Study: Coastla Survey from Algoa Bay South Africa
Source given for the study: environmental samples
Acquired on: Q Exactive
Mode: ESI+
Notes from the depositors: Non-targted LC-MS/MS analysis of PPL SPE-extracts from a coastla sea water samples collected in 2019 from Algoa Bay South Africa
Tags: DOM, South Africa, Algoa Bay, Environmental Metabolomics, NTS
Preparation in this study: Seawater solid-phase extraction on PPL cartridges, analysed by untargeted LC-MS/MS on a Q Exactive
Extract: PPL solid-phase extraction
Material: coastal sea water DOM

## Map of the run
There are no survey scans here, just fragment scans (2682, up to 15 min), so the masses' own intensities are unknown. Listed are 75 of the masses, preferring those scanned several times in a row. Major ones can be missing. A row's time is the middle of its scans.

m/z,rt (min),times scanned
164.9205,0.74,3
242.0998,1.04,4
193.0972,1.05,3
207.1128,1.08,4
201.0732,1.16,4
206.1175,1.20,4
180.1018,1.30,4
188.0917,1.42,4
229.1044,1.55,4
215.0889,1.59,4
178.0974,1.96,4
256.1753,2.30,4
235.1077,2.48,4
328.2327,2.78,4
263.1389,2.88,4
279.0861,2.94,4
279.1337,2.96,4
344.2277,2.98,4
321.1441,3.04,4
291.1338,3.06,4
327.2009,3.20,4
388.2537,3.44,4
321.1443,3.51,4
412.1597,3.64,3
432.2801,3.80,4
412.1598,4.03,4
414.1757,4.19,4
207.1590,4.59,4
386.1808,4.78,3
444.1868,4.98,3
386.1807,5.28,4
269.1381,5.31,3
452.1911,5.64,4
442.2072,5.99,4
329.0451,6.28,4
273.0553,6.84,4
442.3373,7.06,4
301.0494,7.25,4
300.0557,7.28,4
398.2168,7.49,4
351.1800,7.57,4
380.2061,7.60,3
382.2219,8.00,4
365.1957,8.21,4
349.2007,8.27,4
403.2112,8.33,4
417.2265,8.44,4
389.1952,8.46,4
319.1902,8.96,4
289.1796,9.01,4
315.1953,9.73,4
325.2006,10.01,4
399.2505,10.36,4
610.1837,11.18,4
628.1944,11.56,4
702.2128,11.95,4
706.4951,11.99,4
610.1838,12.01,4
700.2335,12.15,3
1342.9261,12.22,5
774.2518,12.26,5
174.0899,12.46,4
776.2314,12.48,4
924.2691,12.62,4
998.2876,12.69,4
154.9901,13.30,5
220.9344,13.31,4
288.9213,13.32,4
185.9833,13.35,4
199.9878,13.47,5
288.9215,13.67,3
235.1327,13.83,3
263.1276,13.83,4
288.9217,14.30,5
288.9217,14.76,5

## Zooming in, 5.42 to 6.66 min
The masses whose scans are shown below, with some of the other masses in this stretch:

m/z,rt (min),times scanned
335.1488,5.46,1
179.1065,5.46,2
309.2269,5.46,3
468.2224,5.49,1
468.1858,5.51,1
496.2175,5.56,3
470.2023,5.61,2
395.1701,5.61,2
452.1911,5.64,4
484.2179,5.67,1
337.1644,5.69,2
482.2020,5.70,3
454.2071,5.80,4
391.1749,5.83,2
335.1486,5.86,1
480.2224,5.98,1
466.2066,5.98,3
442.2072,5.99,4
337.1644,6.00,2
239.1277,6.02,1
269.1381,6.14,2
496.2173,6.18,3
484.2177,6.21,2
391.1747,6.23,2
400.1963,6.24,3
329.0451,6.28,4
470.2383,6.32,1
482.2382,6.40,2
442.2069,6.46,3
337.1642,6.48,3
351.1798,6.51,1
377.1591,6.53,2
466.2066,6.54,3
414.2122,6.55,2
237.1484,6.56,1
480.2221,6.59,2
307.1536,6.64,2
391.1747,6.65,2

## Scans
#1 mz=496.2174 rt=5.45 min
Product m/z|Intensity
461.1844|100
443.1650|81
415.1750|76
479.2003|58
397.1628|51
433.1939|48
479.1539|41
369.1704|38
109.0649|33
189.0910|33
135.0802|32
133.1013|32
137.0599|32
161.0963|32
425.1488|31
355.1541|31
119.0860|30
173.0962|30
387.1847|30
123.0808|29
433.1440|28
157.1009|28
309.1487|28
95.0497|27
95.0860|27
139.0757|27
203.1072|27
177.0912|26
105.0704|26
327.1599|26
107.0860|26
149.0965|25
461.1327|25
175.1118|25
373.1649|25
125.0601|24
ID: Best ion formula, uncertain: C24H34NO10+. Estimated probability 0.55.
Peak assignments: 433.1939 C19H31NO10+• | 415.1750 C23H27O7+ | 373.1649 C21H25O6+ | 369.1704 C22H25O5+ | 355.1541 C21H23O5+ | 327.1599 C20H23O4+ | 203.1072 C13H15O2+ | 189.0910 C12H13O2+ | 177.0912 C11H13O2+ | 175.1118 C12H15O+ | 157.1009 C12H13+ | 139.0757 C8H11O2+ | 137.0599 C8H9O2+ | 125.0601 C7H9O2+ | 119.0860 C9H11+ | 109.0649 C7H9O+ | 107.0860 C8H11+ | 105.0704 C8H9+ | 95.0860 C7H11+ | 95.0497 C6H7O+

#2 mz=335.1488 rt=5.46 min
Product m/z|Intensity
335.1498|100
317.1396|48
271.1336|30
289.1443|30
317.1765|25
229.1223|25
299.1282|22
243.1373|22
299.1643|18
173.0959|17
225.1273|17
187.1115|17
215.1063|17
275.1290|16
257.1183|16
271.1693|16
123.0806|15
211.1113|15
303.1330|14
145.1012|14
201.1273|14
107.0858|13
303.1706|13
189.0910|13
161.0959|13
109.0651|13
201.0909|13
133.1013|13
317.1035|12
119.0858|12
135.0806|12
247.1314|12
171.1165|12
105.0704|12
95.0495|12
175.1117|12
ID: Likely formula C18H22O6 ([M+H]+, ion C18H23O6+). Estimated probability 0.72.
Peak assignments: 335.1498 C18H23O6+ precursor | 299.1282 C18H19O4+ | 289.1443 C17H21O4+ | 271.1336 C17H19O3+ | 243.1373 C16H19O2+ | 229.1223 C15H17O2+ | 225.1273 C16H17O+ | 215.1063 C14H15O2+ | 211.1113 C15H15O+ | 201.1273 C14H17O+ | 201.0909 C13H13O2+ | 189.0910 C12H13O2+ | 187.1115 C13H15O+ | 175.1117 C12H15O+ | 171.1165 C13H15+ | 119.0858 C9H11+ | 109.0651 C7H9O+ | 107.0858 C8H11+ | 105.0704 C8H9+ | 95.0495 C6H7O+

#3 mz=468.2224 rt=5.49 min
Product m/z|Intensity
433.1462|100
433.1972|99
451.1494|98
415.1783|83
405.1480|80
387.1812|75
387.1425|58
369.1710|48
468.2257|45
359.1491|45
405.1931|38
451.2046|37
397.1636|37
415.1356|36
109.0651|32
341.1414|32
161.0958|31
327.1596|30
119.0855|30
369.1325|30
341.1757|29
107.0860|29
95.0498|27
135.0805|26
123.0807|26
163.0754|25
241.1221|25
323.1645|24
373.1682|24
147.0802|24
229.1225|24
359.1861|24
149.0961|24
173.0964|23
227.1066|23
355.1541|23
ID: Likely formula C23H30O9 ([M+NH4]+, ion C23H34NO9+).

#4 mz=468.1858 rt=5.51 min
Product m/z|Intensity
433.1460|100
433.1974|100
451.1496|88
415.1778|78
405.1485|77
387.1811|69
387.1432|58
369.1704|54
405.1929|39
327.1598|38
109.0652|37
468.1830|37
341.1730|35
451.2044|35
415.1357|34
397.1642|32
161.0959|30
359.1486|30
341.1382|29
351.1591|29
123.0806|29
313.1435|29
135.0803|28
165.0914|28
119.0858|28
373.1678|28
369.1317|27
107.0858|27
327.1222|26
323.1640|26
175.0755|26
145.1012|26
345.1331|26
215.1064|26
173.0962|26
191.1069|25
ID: Likely formula C22H26O10 ([M+NH4]+, ion C22H30NO10+).

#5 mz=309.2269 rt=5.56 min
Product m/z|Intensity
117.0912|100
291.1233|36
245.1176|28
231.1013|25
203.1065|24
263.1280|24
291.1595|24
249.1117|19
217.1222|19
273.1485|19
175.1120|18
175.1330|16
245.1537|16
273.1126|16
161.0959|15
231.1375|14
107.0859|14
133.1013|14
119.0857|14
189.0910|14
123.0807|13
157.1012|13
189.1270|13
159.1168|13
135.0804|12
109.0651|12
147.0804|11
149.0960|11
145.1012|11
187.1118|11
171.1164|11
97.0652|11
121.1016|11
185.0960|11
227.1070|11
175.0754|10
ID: Likely formula C15H32O6 ([M+H]+, ion C15H33O6+).

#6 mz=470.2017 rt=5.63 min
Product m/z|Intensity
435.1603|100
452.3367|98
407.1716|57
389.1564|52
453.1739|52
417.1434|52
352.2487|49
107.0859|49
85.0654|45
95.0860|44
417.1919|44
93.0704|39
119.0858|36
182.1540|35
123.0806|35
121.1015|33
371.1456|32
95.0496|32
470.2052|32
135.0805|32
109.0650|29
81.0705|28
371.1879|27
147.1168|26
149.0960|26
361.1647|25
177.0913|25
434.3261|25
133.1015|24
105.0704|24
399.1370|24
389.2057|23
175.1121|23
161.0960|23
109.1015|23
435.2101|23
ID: Best ion formula, uncertain: C22H32NO10+. Estimated probability 0.75.
Peak assignments: 470.2052 C22H32NO10+ precursor | 361.1647 C20H25O6+ | 182.1540 C11H20NO+ | 177.0913 C11H13O2+ | 175.1121 C12H15O+ | 147.1168 C11H15+ | 119.0858 C9H11+ | 109.1015 C8H13+ | 109.0650 C7H9O+ | 107.0859 C8H11+ | 105.0704 C8H9+ | 95.0860 C7H11+ | 95.0496 C6H7O+ | 93.0704 C7H9+ | 85.0654 C5H9O+ | 81.0705 C6H9+

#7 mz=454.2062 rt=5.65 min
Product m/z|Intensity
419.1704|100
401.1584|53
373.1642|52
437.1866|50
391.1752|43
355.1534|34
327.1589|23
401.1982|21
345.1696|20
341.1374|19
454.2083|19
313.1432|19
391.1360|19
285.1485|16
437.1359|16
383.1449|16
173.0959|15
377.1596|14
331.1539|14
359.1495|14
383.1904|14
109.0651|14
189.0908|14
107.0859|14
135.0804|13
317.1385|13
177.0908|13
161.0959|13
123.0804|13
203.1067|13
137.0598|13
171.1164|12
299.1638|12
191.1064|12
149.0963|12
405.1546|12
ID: Likely formula C22H28O9 ([M+NH4]+, ion C22H32NO9+). This scan alone may not settle the call. Estimated probability 0.91.
Peak assignments: 454.2083 C22H32NO9+ precursor | 419.1704 C22H27O8+ | 405.1546 C21H25O8+ | 401.1584 C22H25O7+ | 391.1752 C21H27O7+ | 377.1596 C20H25O7+ | 373.1642 C21H25O6+ | 359.1495 C20H23O6+ | 355.1534 C21H23O5+ | 345.1696 C20H25O5+ | 341.1374 C20H21O5+ | 331.1539 C19H23O5+ | 327.1589 C20H23O4+ | 317.1385 C18H21O5+ | 313.1432 C19H21O4+ | 299.1638 C19H23O3+ | 285.1485 C18H21O3+ | 203.1067 C13H15O2+ | 191.1064 C12H15O2+ | 189.0908 C12H13O2+ | 177.0908 C11H13O2+ | 171.1164 C13H15+ | 137.0598 C8H9O2+ | 109.0651 C7H9O+ | 107.0859 C8H11+

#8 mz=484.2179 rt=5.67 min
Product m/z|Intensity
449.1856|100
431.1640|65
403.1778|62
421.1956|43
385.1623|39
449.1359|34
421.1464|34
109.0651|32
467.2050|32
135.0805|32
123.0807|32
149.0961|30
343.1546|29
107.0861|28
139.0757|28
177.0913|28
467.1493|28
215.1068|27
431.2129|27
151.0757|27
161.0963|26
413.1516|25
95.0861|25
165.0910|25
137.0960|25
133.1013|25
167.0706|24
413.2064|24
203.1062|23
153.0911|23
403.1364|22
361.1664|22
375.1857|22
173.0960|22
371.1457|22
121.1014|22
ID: Ion formula C23H34NO10+; adduct and structure open. Estimated probability 0.91.
Peak assignments: 421.1956 C18H31NO10+• | 343.1546 C20H23O5+ | 215.1068 C14H15O2+ | 203.1062 C13H15O2+ | 177.0913 C11H13O2+ | 167.0706 C9H11O3+ | 165.0910 C10H13O2+ | 153.0911 C9H13O2+ | 151.0757 C9H11O2+ | 139.0757 C8H11O2+ | 137.0960 C9H13O+ | 109.0651 C7H9O+ | 107.0861 C8H11+ | 95.0861 C7H11+

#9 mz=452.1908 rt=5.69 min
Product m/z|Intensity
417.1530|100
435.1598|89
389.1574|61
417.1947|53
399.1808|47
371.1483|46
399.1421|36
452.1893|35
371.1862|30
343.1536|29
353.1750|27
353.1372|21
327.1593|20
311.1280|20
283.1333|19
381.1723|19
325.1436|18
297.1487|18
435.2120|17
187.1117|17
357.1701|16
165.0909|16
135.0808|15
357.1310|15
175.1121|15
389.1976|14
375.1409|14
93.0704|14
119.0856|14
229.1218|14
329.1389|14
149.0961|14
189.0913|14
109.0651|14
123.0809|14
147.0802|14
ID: Best ion formula, uncertain: C22H30NO9+. Another ion of the same compound would help confirm this.

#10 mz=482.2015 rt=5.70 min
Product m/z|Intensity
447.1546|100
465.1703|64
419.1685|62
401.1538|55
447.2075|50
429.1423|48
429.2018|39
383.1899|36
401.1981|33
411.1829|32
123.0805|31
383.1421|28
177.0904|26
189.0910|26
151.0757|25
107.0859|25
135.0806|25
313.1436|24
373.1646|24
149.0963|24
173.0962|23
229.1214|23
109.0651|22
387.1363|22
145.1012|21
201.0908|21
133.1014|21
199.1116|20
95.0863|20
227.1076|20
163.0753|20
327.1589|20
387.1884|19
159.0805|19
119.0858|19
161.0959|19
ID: Likely formula C23H28O10 ([M+NH4]+, ion C23H32NO10+). Estimated probability 0.88.
Peak assignments: 387.1884 C18H29NO8+• | 373.1646 C21H25O6+ | 327.1589 C20H23O4+ | 313.1436 C19H21O4+ | 229.1214 C15H17O2+ | 227.1076 C15H15O2+ | 201.0908 C13H13O2+ | 199.1116 C14H15O+ | 189.0910 C12H13O2+ | 177.0904 C11H13O2+ | 163.0753 C10H11O2+ | 159.0805 C11H11O+ | 151.0757 C9H11O2+ | 119.0858 C9H11+ | 109.0651 C7H9O+ | 107.0859 C8H11+ | 95.0863 C7H11+

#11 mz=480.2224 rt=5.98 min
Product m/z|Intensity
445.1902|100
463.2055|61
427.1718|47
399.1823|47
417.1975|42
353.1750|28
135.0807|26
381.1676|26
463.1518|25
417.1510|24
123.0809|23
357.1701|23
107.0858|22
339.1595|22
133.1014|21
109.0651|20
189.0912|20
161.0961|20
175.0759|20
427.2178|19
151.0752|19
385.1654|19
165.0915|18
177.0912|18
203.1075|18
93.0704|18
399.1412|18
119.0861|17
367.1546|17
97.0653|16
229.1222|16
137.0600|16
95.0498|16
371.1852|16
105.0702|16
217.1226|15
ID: Best ion formula, uncertain: C24H34NO9+. Estimated probability 0.54.
Peak assignments: 385.1654 C22H25O6+ | 371.1852 C22H27O5+ | 367.1546 C22H23O5+ | 357.1701 C21H25O5+ | 353.1750 C22H25O4+ | 339.1595 C21H23O4+ | 229.1222 C15H17O2+ | 217.1226 C14H17O2+ | 203.1075 C13H15O2+ | 189.0912 C12H13O2+ | 177.0912 C11H13O2+ | 175.0759 C11H11O2+ | 165.0915 C10H13O2+ | 151.0752 C9H11O2+ | 137.0600 C8H9O2+ | 119.0861 C9H11+ | 109.0651 C7H9O+ | 107.0858 C8H11+ | 105.0702 C8H9+ | 97.0653 C6H9O+ | 95.0498 C6H7O+ | 93.0704 C7H9+

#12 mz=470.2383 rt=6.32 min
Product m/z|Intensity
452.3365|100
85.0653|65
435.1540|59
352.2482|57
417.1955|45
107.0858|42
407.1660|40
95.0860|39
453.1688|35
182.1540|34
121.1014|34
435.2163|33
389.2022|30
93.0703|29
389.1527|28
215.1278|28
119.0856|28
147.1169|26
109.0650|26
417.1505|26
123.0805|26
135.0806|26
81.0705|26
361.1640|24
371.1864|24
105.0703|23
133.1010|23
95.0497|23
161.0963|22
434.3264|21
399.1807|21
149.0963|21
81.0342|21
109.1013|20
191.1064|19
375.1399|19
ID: Ion formula C23H36NO9+; adduct and structure open. Another ion of the same compound would help confirm this. Estimated probability 0.92.
Peak assignments: 399.1807 C23H27O6+ | 371.1864 C22H27O5+ | 361.1640 C20H25O6+ | 352.2482 C20H34NO4+ | 215.1278 C11H19O4+ | 191.1064 C12H15O2+ | 182.1540 C11H20NO+ | 147.1169 C11H15+ | 119.0856 C9H11+ | 109.1013 C8H13+ | 109.0650 C7H9O+ | 107.0858 C8H11+ | 105.0703 C8H9+ | 95.0860 C7H11+ | 95.0497 C6H7O+ | 93.0703 C7H9+ | 85.0653 C5H9O+ | 81.0705 C6H9+ | 81.0342 C5H5O+

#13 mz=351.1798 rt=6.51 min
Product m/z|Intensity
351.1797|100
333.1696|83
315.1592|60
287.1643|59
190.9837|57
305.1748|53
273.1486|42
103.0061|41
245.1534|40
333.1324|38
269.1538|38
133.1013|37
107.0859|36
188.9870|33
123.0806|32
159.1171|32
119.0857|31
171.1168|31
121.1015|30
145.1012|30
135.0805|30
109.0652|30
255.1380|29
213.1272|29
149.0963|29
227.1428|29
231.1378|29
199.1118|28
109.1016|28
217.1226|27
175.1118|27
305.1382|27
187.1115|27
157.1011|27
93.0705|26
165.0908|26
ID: Ion formula C19H27O6+; adduct and structure open. Estimated probability 0.97.
Peak assignments: 351.1797 C19H27O6+ precursor | 333.1696 C19H25O5+ | 315.1592 C19H23O4+ | 305.1748 C18H25O4+ | 305.1382 C17H21O5+ | 287.1643 C18H23O3+ | 273.1486 C17H21O3+ | 269.1538 C18H21O2+ | 255.1380 C17H19O2+ | 245.1534 C16H21O2+ | 231.1378 C15H19O2+ | 227.1428 C16H19O+ | 217.1226 C14H17O2+ | 213.1272 C15H17O+ | 199.1118 C14H15O+ | 187.1115 C13H15O+ | 175.1118 C12H15O+ | 171.1168 C13H15+ | 165.0908 C10H13O2+ | 159.1171 C12H15+ | 157.1011 C12H13+ | 119.0857 C9H11+ | 109.1016 C8H13+ | 109.0652 C7H9O+ | 107.0859 C8H11+ | 93.0705 C7H9+

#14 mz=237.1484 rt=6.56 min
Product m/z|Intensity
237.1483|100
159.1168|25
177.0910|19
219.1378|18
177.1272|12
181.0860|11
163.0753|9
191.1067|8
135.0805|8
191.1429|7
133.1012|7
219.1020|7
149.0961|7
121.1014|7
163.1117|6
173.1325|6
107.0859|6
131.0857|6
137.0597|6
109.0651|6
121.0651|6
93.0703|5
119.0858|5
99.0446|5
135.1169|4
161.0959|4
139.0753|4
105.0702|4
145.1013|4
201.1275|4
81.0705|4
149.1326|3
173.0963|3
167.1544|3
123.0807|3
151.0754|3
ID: Likely formula C14H20O3 ([M+H]+, ion C14H21O3+). Estimated probability 0.89.
Peak assignments: 237.1483 C14H21O3+ precursor | 219.1378 C14H19O2+ | 201.1275 C14H17O+ | 191.1429 C13H19O+ | 191.1067 C12H15O2+ | 181.0860 C10H13O3+ | 177.1272 C12H17O+ | 177.0910 C11H13O2+ | 173.1325 C13H17+ | 163.1117 C11H15O+ | 163.0753 C10H11O2+ | 159.1168 C12H15+ | 151.0754 C9H11O2+ | 149.1326 C11H17+ | 139.0753 C8H11O2+ | 137.0597 C8H9O2+ | 135.1169 C10H15+ | 131.0857 C10H11+ | 121.0651 C8H9O+ | 119.0858 C9H11+ | 109.0651 C7H9O+ | 107.0859 C8H11+ | 105.0702 C8H9+ | 99.0446 C5H7O2+ | 93.0703 C7H9+ | 81.0705 C6H9+

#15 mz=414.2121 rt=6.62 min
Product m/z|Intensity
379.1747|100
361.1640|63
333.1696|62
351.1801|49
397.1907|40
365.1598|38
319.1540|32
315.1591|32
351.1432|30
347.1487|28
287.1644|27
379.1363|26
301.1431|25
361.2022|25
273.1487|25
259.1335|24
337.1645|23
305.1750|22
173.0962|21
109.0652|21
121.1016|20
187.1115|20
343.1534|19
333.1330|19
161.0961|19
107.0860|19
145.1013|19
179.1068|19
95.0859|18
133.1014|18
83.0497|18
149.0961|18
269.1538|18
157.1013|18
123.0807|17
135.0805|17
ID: Likely formula C20H28O8 ([M+NH4]+, ion C20H32NO8+). Estimated probability 0.98.
Peak assignments: 379.1747 C20H27O7+ | 365.1598 C19H25O7+ | 361.1640 C20H25O6+ | 351.1801 C19H27O6+ | 351.1432 C18H23O7+ | 347.1487 C19H23O6+ | 343.1534 C20H23O5+ | 337.1645 C18H25O6+ | 333.1696 C19H25O5+ | 333.1330 C18H21O6+ | 319.1540 C18H23O5+ | 315.1591 C19H23O4+ | 305.1750 C18H25O4+ | 301.1431 C18H21O4+ | 287.1644 C18H23O3+ | 273.1487 C17H21O3+ | 269.1538 C18H21O2+ | 187.1115 C13H15O+ | 179.1068 C11H15O2+ | 157.1013 C12H13+ | 109.0652 C7H9O+ | 107.0860 C8H11+ | 95.0859 C7H11+ | 83.0497 C5H7O+

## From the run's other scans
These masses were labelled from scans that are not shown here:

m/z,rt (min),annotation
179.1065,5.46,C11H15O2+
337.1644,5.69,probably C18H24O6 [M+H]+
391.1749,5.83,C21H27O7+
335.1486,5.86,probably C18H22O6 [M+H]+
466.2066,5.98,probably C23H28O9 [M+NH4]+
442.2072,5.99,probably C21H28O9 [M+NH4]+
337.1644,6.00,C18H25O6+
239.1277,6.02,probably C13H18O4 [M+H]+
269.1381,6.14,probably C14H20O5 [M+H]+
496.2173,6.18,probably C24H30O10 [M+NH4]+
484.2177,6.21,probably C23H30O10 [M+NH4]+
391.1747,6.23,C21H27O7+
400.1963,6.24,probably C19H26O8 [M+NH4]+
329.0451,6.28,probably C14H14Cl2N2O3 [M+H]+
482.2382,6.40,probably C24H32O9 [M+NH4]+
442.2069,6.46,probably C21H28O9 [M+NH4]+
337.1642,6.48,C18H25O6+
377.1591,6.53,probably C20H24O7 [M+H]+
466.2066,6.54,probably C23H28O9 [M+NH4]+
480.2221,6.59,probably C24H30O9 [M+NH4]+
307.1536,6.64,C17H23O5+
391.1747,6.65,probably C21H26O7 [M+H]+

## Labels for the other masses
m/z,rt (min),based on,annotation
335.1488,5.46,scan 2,probably C18H22O6 [M+H]+
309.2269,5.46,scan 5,probably C15H32O6 [M+H]+
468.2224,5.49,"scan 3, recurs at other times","probably C23H30O9 [M+NH4]+ (perhaps background, or a peak's tail)"
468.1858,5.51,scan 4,probably C22H26O10 [M+NH4]+
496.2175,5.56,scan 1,tentatively C24H34NO10+
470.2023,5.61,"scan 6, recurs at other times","tentatively C22H32NO10+ (perhaps background, or a peak's tail)"
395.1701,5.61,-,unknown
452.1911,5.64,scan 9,tentatively C22H30NO9+
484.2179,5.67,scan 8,C23H34NO10+
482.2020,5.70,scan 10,probably C23H28O10 [M+NH4]+
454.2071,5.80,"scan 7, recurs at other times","probably C22H28O9 [M+NH4]+ (perhaps background, or a peak's tail)"
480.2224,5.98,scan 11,tentatively C24H34NO9+
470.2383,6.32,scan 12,probably C23H36NO9+
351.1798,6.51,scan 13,C19H27O6+
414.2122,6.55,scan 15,probably C20H28O8 [M+NH4]+
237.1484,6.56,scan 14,probably C14H20O3 [M+H]+